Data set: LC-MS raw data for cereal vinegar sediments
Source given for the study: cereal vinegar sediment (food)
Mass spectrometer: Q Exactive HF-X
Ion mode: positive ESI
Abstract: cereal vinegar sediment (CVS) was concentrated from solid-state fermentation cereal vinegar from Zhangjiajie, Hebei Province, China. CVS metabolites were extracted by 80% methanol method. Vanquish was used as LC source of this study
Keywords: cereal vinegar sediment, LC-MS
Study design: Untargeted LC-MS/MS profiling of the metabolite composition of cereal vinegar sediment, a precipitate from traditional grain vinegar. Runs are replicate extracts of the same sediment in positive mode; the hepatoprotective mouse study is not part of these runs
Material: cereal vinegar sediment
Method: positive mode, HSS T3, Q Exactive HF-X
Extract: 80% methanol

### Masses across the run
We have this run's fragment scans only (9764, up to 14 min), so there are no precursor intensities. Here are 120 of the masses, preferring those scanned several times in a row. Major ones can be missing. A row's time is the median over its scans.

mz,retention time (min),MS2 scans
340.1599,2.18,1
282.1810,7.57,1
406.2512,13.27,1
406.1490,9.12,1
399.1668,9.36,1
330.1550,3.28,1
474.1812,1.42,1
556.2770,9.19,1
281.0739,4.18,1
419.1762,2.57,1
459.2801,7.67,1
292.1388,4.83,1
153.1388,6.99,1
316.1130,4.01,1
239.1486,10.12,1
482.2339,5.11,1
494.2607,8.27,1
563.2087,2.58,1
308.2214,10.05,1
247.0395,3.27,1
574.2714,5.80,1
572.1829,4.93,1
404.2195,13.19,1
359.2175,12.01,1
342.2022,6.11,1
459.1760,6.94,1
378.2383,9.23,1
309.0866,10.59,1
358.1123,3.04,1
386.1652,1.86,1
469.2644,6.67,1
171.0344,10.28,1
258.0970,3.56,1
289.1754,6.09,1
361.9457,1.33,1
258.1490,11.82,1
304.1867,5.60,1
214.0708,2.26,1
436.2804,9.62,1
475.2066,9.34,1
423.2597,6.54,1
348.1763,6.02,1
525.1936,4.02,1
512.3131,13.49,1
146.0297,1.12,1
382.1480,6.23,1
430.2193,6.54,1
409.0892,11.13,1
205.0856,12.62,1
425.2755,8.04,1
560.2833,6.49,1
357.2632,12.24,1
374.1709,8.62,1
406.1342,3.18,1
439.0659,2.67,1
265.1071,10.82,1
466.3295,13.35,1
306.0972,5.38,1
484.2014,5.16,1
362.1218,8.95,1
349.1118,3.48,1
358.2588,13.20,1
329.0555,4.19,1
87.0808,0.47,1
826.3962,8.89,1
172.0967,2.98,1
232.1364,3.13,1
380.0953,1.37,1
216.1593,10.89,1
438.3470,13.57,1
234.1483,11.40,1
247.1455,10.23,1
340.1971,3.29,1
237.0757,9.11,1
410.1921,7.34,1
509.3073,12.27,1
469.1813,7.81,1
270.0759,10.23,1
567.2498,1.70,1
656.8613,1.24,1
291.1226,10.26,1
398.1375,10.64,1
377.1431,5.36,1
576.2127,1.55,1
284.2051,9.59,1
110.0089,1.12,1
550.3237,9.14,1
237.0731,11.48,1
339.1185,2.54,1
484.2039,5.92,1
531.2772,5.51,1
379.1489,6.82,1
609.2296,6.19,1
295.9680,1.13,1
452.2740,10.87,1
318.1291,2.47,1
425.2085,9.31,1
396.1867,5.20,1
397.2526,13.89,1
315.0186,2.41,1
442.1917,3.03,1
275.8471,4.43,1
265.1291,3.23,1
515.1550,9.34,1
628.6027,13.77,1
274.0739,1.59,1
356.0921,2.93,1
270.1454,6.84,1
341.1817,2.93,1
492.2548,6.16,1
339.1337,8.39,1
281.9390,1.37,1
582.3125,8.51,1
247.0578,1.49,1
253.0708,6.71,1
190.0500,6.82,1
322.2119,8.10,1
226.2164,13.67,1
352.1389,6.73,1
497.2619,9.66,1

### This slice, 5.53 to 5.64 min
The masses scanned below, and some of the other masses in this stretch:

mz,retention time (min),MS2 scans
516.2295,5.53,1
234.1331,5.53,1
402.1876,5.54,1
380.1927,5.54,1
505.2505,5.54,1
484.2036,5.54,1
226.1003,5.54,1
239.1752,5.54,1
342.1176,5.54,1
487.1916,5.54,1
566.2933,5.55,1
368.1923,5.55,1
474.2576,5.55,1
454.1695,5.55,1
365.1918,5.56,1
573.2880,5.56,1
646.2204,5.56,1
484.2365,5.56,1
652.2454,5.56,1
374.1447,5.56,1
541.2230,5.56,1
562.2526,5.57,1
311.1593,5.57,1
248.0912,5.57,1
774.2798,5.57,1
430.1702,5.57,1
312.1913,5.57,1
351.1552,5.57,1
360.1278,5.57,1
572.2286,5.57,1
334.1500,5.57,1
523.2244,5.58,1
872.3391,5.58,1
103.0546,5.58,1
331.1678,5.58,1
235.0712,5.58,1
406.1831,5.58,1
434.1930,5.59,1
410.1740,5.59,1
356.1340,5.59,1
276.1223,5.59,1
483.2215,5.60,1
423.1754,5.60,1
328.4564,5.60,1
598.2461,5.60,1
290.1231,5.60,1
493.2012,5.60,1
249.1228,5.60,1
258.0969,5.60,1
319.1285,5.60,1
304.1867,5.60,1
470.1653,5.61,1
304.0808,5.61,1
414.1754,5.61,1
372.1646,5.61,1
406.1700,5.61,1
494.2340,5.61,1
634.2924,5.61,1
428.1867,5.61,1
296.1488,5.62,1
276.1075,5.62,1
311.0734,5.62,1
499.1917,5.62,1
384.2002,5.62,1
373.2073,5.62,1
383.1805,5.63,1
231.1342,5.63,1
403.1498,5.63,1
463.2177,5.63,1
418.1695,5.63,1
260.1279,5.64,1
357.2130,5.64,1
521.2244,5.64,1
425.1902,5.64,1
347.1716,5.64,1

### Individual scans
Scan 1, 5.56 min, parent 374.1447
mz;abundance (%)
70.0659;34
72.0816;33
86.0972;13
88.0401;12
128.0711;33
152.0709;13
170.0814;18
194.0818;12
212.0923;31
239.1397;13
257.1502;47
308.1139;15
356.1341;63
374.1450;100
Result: Ion C16H24NO9+, likely [M+H]+ of C16H23NO9; structure open. A better scan would help confirm this. (p = 0.75).
Fragment ions:
- 374.1450: precursor
- 308.1139: C15H18NO6+
- 212.0923: C10H14NO4+
- 194.0818: C10H12NO3+
- 170.0814: C8H12NO3+
- 152.0709: C8H10NO2+
- 128.0711: C6H10NO2+
- 88.0401: C3H6NO2+
- 86.0972: C5H12N+
- 72.0816: C4H10N+
- 70.0659: C4H8N+

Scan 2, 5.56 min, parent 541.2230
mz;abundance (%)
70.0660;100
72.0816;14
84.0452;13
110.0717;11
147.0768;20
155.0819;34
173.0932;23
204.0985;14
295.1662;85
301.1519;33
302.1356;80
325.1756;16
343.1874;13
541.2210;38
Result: Low-mass fragments fit 173.0932 C7H13N2O3+, 155.0819 C7H11N2O2+, 147.0768 C5H11N2O3+, 110.0717 C5H8N3+, 84.0452 C4H6NO+, 72.0816 C4H10N+, 70.0660 C4H8N+. Commonly read as 70.0660 (proline immonium), though other structures fit.

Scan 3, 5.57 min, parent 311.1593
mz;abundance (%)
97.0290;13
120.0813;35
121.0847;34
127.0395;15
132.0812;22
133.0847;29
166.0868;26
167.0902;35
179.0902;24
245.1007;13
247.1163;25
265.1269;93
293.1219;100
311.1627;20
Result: Low-mass fragments fit 132.0812 C9H10N+, 127.0395 C6H7O3+, 120.0813 C8H10N+, 97.0290 C5H5O2+. Commonly read as 120.0813 (phenylalanine immonium), though other structures fit.

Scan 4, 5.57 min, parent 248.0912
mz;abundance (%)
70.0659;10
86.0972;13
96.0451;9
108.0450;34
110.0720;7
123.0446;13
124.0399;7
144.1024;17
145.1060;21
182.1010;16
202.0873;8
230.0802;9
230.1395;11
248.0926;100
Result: Best ion formula, uncertain: C13H14NO4+. (p = 0.82).
Fragment ions:
- 248.0926: precursor
- 202.0873: C12H12NO2+
- 124.0399: C6H6NO2+
- 123.0446: C7H7O2+
- 108.0450: C6H6NO+
- 96.0451: C5H6NO+
- 70.0659: C4H8N+

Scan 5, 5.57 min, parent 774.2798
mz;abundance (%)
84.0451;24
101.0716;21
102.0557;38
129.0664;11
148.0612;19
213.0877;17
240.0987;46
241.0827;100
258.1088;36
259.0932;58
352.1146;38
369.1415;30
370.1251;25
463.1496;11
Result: Low-mass fragments fit 148.0612 C5H10NO4+, 129.0664 C5H9N2O2+, 102.0557 C4H8NO2+, 101.0716 C4H9N2O+, 84.0451 C4H6NO+. Commonly read as 84.0451 (glutamate or glutamine fragment), though other structures fit.

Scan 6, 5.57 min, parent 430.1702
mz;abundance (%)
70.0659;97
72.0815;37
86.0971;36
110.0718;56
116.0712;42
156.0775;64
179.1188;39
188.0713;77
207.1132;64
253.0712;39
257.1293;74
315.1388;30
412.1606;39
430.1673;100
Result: Losses from the precursor: H2O to 412.1606. Low-mass fragments fit 156.0775 C6H10N3O2+, 116.0712 C5H10NO2+, 110.0718 C5H8N3+, 86.0971 C5H12N+, 72.0815 C4H10N+, 70.0659 C4H8N+. Commonly read as 110.0718 (histidine immonium), 86.0971 (leucine or isoleucine immonium), 70.0659 (proline immonium), though other structures fit.

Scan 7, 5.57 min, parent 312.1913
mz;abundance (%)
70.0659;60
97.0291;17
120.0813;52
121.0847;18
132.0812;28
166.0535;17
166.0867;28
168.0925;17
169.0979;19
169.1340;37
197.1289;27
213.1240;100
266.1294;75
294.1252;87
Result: [M+H]+ of C15H25N3O4; probably Val-pro-pro, CC(C)C(N)C(=O)N1CCCC1C(=O)N1CCCC1C(=O)O or a near isomer. (p = 0.84).
Possible structures for C15H25N3O4 [M+H]+ (probability):
- Val-pro-pro, CC(C)C(N)C(=O)N1CCCC1C(=O)N1CCCC1C(=O)O 16%
- none of these 84%
Fragment ions:
- 213.1240: C10H17N2O3+
- 197.1289: C10H17N2O2+
- 169.1340: C9H17N2O+
- 169.0979: C8H13N2O2+
- 166.0867: C9H12NO2+
- 166.0535: C11H6N2+•
- 132.0812: C9H10N+
- 120.0813: C8H10N+
- 97.0291: C5H5O2+
- 70.0659: C4H8N+

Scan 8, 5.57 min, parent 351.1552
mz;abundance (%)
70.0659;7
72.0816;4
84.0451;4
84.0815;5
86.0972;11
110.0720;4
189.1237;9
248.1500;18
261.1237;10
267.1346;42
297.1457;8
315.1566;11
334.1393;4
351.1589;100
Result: Candidate ion formulas, none certain: C17H23N2O6+ 0.51. The first would be C17H22N2O6 as [M+H]+. Assuming C17H23N2O6+: fragments: 297.1457 C14H21N2O5+, 267.1346 C13H19N2O4+, 261.1237 C14H17N2O3+, 189.1237 C8H17N2O3+, 86.0972 C5H12N+, 84.0815 C5H10N+, 84.0451 C4H6NO+, 72.0816 C4H10N+, 70.0659 C4H8N+.

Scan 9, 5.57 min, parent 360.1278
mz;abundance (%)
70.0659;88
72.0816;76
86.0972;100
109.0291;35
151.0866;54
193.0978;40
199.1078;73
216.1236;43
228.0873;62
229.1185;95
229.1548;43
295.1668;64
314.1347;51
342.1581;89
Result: Losses from the precursor: C5H8O4 to 228.0873. Low-mass fragments fit 109.0291 C6H5O2+, 86.0972 C5H12N+, 72.0816 C4H10N+, 70.0659 C4H8N+. Commonly read as 86.0972 (leucine or isoleucine immonium), 70.0659 (proline immonium), though other structures fit.

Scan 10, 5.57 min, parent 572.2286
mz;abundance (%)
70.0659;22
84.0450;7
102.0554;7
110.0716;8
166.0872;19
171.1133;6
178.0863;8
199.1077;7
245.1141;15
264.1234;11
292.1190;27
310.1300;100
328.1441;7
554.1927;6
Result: Low-mass fragments fit 171.1133 C8H15N2O2+, 166.0872 C9H12NO2+, 110.0716 C5H8N3+, 102.0554 C4H8NO2+, 84.0450 C4H6NO+, 70.0659 C4H8N+. Commonly read as 70.0659 (proline immonium), though other structures fit.

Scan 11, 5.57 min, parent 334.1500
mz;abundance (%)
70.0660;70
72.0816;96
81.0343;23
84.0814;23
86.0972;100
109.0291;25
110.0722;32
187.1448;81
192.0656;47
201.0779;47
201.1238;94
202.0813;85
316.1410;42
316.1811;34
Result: Losses from the precursor: H2O to 316.1410. Low-mass fragments fit 110.0722 C5H8N3+, 109.0291 C6H5O2+, 86.0972 C5H12N+, 84.0814 C5H10N+, 81.0343 C5H5O+, 72.0816 C4H10N+, 70.0660 C4H8N+. Commonly read as 110.0722 (histidine immonium), 86.0972 (leucine or isoleucine immonium), 84.0814 (lysine or pipecolate immonium), though other structures fit.

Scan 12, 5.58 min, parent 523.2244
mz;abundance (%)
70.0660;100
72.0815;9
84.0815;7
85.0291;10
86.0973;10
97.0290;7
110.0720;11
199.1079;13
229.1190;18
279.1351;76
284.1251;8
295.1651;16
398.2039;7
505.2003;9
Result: Low-mass fragments fit 110.0720 C5H8N3+, 97.0290 C5H5O2+, 86.0973 C5H12N+, 85.0291 C4H5O2+, 84.0815 C5H10N+, 72.0815 C4H10N+, 70.0660 C4H8N+. Commonly read as 70.0660 (proline immonium), though other structures fit.

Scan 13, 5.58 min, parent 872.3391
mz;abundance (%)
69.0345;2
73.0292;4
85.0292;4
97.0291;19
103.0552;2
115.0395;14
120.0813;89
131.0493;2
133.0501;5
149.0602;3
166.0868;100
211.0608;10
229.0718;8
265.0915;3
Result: Low-mass fragments fit 133.0501 C5H9O4+, 120.0813 C8H10N+, 115.0395 C5H7O3+, 97.0291 C5H5O2+. Commonly read as 120.0813 (phenylalanine immonium), though other structures fit.

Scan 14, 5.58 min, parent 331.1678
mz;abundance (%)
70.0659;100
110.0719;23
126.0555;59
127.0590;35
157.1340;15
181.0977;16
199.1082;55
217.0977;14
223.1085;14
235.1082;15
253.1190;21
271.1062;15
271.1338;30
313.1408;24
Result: Low-mass fragments fit 157.1340 C8H17N2O+, 126.0555 C6H8NO2+, 110.0719 C5H8N3+, 70.0659 C4H8N+. Commonly read as 110.0719 (histidine immonium), 70.0659 (proline immonium), though other structures fit.

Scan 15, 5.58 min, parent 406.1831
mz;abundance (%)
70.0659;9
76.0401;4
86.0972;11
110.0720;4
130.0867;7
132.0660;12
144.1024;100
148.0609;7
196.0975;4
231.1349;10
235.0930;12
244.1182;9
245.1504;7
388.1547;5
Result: Low-mass fragments fit 144.1024 C7H14NO2+, 132.0660 C5H10NO3+, 130.0867 C6H12NO2+, 86.0972 C5H12N+, 70.0659 C4H8N+.

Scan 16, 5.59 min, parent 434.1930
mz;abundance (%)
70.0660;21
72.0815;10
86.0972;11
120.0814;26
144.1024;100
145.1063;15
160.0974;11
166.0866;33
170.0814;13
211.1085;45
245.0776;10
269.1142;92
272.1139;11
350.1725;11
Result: Low-mass fragments fit 160.0974 C7H14NO3+, 144.1024 C7H14NO2+, 120.0814 C8H10N+, 86.0972 C5H12N+, 72.0815 C4H10N+, 70.0660 C4H8N+. Commonly read as 120.0814 (phenylalanine immonium), 70.0660 (proline immonium), though other structures fit.

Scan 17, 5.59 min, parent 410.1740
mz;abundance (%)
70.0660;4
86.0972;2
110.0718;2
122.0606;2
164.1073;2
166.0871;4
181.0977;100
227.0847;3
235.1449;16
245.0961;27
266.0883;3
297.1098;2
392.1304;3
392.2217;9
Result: Candidate ion formulas, none certain: C19H28N3O5S+ 0.51. The first would be C19H27N3O5S as [M+H]+. Assuming C19H28N3O5S+: fragments: 245.0961 C10H17N2O3S+, 235.1449 C13H19N2O2+, 181.0977 C9H13N2O2+, 70.0660 C4H8N+.

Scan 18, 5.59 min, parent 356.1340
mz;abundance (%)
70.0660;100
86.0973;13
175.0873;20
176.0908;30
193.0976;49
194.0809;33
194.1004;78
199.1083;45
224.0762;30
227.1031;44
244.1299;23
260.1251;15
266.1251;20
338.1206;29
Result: Low-mass fragments fit 86.0973 C5H12N+, 70.0660 C4H8N+. Commonly read as 70.0660 (proline immonium), though other structures fit.

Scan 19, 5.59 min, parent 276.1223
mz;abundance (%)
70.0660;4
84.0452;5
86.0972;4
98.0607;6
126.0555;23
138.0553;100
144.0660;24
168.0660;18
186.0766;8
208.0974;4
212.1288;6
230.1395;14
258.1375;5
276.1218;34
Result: Candidate ion formulas, none certain: C15H18NO4+ 0.90. The first would be C15H17NO4 as [M+H]+. Assuming C15H18NO4+: assigned product ions: 208.0974 C11H14NO3+, 186.0766 C8H12NO4+, 168.0660 C8H10NO3+, 144.0660 C6H10NO3+, 138.0553 C7H8NO2+, 126.0555 C6H8NO2+, 98.0607 C5H8NO+, 84.0452 C4H6NO+, 70.0660 C4H8N+.

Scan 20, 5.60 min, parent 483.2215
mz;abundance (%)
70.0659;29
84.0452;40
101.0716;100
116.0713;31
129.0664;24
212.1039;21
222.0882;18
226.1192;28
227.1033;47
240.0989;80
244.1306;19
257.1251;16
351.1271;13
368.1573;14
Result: Low-mass fragments fit 129.0664 C5H9N2O2+, 116.0713 C5H10NO2+, 101.0716 C4H9N2O+, 84.0452 C4H6NO+, 70.0659 C4H8N+. Commonly read as 84.0452 (glutamate or glutamine fragment), 70.0659 (proline immonium), though other structures fit.

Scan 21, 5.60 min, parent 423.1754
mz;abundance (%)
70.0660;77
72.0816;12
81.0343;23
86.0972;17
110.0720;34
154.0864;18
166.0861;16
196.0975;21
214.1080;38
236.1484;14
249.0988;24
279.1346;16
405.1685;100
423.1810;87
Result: Low-mass fragments fit 110.0720 C5H8N3+, 86.0972 C5H12N+, 81.0343 C5H5O+, 72.0816 C4H10N+, 70.0660 C4H8N+. Commonly read as 110.0720 (histidine immonium), 86.0972 (leucine or isoleucine immonium), 70.0660 (proline immonium), though other structures fit.

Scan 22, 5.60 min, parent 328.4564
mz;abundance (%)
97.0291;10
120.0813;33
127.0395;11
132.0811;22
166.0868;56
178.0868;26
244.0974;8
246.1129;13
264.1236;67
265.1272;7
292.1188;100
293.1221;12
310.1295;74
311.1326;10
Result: Low-mass fragments fit 127.0395 C6H7O3+, 120.0813 C8H10N+, 97.0291 C5H5O2+. Commonly read as 120.0813 (phenylalanine immonium), though other structures fit.

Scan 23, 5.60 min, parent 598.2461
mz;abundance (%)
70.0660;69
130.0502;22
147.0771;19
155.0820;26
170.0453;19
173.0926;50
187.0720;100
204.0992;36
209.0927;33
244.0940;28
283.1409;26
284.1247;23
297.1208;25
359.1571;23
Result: Low-mass fragments fit 173.0926 C7H13N2O3+, 155.0820 C7H11N2O2+, 147.0771 C5H11N2O3+, 130.0502 C5H8NO3+, 70.0660 C4H8N+. Commonly read as 70.0660 (proline immonium), though other structures fit.

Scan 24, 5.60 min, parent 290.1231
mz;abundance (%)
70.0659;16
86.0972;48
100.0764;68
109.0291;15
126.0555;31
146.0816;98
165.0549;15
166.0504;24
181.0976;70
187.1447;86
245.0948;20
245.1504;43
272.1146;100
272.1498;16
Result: Composition C12H20NO7+; not identified further. This ion alone may not settle the call. (p = 0.94).
Fragment ions:
- 272.1146: C12H18NO6+
- 165.0549: C9H9O3+
- 146.0816: C6H12NO3+
- 126.0555: C6H8NO2+
- 109.0291: C6H5O2+
- 100.0764: C5H10NO+
- 86.0972: C5H12N+
- 70.0659: C4H8N+

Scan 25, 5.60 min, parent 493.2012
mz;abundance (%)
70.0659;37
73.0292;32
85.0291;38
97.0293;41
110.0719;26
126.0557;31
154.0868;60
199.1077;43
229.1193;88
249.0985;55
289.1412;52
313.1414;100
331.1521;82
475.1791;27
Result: Low-mass fragments fit 154.0868 C8H12NO2+, 126.0557 C6H8NO2+, 110.0719 C5H8N3+, 97.0293 C5H5O2+, 85.0291 C4H5O2+, 73.0292 C3H5O2+, 70.0659 C4H8N+. Commonly read as 110.0719 (histidine immonium), 70.0659 (proline immonium), though other structures fit.

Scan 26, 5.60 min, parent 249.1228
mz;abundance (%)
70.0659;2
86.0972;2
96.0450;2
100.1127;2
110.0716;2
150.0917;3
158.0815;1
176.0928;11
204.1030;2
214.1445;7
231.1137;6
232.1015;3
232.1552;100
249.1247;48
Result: Best ion formula, uncertain: C13H17N2O3+. A better scan would help confirm this. Some main peaks are unassigned, so the spectrum may be mixed.

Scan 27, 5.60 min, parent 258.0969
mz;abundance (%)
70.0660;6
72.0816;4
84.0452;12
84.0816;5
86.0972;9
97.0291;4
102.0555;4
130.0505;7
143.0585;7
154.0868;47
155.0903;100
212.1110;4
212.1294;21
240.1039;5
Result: Ion C11H16NO6+, likely [M+H]+ of C11H15NO6; structure open.

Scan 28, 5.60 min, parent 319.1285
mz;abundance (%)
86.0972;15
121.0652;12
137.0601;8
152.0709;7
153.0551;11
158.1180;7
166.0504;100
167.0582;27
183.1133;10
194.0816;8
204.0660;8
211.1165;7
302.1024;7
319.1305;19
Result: Best ion formula, uncertain: C16H19N2O5+. (p = 0.82).
Fragment ions:
- 319.1305: precursor
- 204.0660: C11H10NO3+
- 194.0816: C10H12NO3+
- 183.1133: C9H15N2O2+
- 167.0582: C8H9NO3+•
- 166.0504: C8H8NO3+
- 153.0551: C8H9O3+
- 152.0709: C8H10NO2+
- 137.0601: C8H9O2+
- 121.0652: C8H9O+
- 86.0972: C5H12N+

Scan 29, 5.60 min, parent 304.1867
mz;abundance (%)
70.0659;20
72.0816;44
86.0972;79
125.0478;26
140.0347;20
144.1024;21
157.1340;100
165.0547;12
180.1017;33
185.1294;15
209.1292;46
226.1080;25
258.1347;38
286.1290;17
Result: Best ion formula, uncertain: C13H26N3O5+. A better scan would help confirm this. (p = 0.70).
Possible structures for C13H25N3O5 [M+H]+ (probability):
- Thr-Leu-Ala, CC(C)CC(NC(=O)C(N)C(C)O)C(=O)NC(C)C(=O)O 18%
- Thr-Ile-Ala, CCC(C)C(NC(=O)C(N)C(C)O)C(=O)NC(C)C(=O)O 8%
- none of these 74%
Fragment ions:
- 258.1347: C12H20NO5+
- 226.1080: C11H16NO4+
- 209.1292: C11H17N2O2+
- 185.1294: C9H17N2O2+
- 180.1017: C10H14NO2+
- 165.0547: C9H9O3+
- 157.1340: C8H17N2O+
- 144.1024: C7H14NO2+
- 140.0347: C6H6NO3+
- 125.0478: C6H7NO2+•
- 86.0972: C5H12N+
- 72.0816: C4H10N+
- 70.0659: C4H8N+

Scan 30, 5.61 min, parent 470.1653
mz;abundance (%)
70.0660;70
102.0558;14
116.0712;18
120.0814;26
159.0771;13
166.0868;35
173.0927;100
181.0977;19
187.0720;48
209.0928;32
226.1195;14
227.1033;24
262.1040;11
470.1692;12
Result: Low-mass fragments fit 173.0927 C7H13N2O3+, 159.0771 C6H11N2O3+, 120.0814 C8H10N+, 116.0712 C5H10NO2+, 102.0558 C4H8NO2+, 70.0660 C4H8N+. Commonly read as 120.0814 (phenylalanine immonium), 70.0660 (proline immonium), though other structures fit.

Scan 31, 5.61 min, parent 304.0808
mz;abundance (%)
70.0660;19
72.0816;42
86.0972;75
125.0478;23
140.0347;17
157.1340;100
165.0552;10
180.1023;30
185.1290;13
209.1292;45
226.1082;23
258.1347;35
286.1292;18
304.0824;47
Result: Low-mass fragments fit 140.0347 C6H6NO3+, 86.0972 C5H12N+, 72.0816 C4H10N+, 70.0660 C4H8N+. Commonly read as 86.0972 (leucine or isoleucine immonium), 70.0660 (proline immonium), though other structures fit.

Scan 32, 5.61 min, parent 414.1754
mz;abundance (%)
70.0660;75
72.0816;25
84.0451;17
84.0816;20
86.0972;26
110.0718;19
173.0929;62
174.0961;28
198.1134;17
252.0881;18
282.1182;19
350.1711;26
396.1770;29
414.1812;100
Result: Low-mass fragments fit 173.0929 C7H13N2O3+, 110.0718 C5H8N3+, 86.0972 C5H12N+, 84.0816 C5H10N+, 84.0451 C4H6NO+, 72.0816 C4H10N+, 70.0660 C4H8N+. Commonly read as 110.0718 (histidine immonium), 86.0972 (leucine or isoleucine immonium), 84.0816 (lysine or pipecolate immonium), though other structures fit.

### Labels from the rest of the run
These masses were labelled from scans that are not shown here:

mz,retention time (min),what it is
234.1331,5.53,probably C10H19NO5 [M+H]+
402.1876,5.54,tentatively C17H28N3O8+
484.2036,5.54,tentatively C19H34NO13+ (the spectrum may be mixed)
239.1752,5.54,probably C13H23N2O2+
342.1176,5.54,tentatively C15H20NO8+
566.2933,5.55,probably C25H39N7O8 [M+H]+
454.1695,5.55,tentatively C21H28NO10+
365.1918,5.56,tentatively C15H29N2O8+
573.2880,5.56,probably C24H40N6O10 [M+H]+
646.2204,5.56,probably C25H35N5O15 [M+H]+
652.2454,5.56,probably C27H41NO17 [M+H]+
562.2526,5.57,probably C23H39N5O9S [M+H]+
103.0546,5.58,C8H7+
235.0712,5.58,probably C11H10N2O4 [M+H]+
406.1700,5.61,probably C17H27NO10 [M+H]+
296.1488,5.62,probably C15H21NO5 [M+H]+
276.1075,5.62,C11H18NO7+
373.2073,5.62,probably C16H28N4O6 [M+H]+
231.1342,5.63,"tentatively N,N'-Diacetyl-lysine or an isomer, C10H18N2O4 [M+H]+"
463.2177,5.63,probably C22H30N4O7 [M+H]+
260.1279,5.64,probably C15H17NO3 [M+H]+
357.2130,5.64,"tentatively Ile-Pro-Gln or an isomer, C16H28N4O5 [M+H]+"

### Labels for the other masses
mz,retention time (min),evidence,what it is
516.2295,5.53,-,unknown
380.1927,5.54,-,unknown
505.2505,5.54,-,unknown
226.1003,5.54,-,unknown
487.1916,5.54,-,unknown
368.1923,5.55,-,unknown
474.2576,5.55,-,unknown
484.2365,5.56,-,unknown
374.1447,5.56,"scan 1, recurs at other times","probably C16H23NO9 [M+H]+ (perhaps background, or a peak's tail)"
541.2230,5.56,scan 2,unknown
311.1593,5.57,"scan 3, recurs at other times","unknown (perhaps background, or a peak's tail)"
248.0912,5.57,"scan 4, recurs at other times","tentatively C13H14NO4+ (perhaps background, or a peak's tail)"
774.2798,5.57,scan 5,unknown
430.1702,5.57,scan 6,unknown
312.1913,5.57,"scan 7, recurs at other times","likely Val-pro-pro or an isomer, C15H25N3O4 [M+H]+ (perhaps background, or a peak's tail)"
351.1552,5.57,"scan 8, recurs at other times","unknown (perhaps background, or a peak's tail)"
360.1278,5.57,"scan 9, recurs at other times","unknown (perhaps background, or a peak's tail)"
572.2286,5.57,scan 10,unknown
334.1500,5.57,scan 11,unknown
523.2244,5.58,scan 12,unknown
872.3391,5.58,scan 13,unknown
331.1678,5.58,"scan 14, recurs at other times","unknown (perhaps background, or a peak's tail)"
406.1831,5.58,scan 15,unknown
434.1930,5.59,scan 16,unknown
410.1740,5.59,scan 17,unknown
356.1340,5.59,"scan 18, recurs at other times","unknown (perhaps background, or a peak's tail)"
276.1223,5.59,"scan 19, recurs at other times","unknown (perhaps background, or a peak's tail)"
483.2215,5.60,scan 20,unknown
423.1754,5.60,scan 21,unknown
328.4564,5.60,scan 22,unknown
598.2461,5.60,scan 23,unknown
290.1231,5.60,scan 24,probably C12H20NO7+
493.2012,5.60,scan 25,unknown
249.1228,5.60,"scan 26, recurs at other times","tentatively C13H17N2O3+ (the spectrum may be mixed) (perhaps background, or a peak's tail)"
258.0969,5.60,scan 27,probably C11H15NO6 [M+H]+
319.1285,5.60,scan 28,tentatively C16H19N2O5+
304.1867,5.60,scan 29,tentatively C13H26N3O5+
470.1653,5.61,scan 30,unknown
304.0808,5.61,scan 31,unknown
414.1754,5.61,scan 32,unknown
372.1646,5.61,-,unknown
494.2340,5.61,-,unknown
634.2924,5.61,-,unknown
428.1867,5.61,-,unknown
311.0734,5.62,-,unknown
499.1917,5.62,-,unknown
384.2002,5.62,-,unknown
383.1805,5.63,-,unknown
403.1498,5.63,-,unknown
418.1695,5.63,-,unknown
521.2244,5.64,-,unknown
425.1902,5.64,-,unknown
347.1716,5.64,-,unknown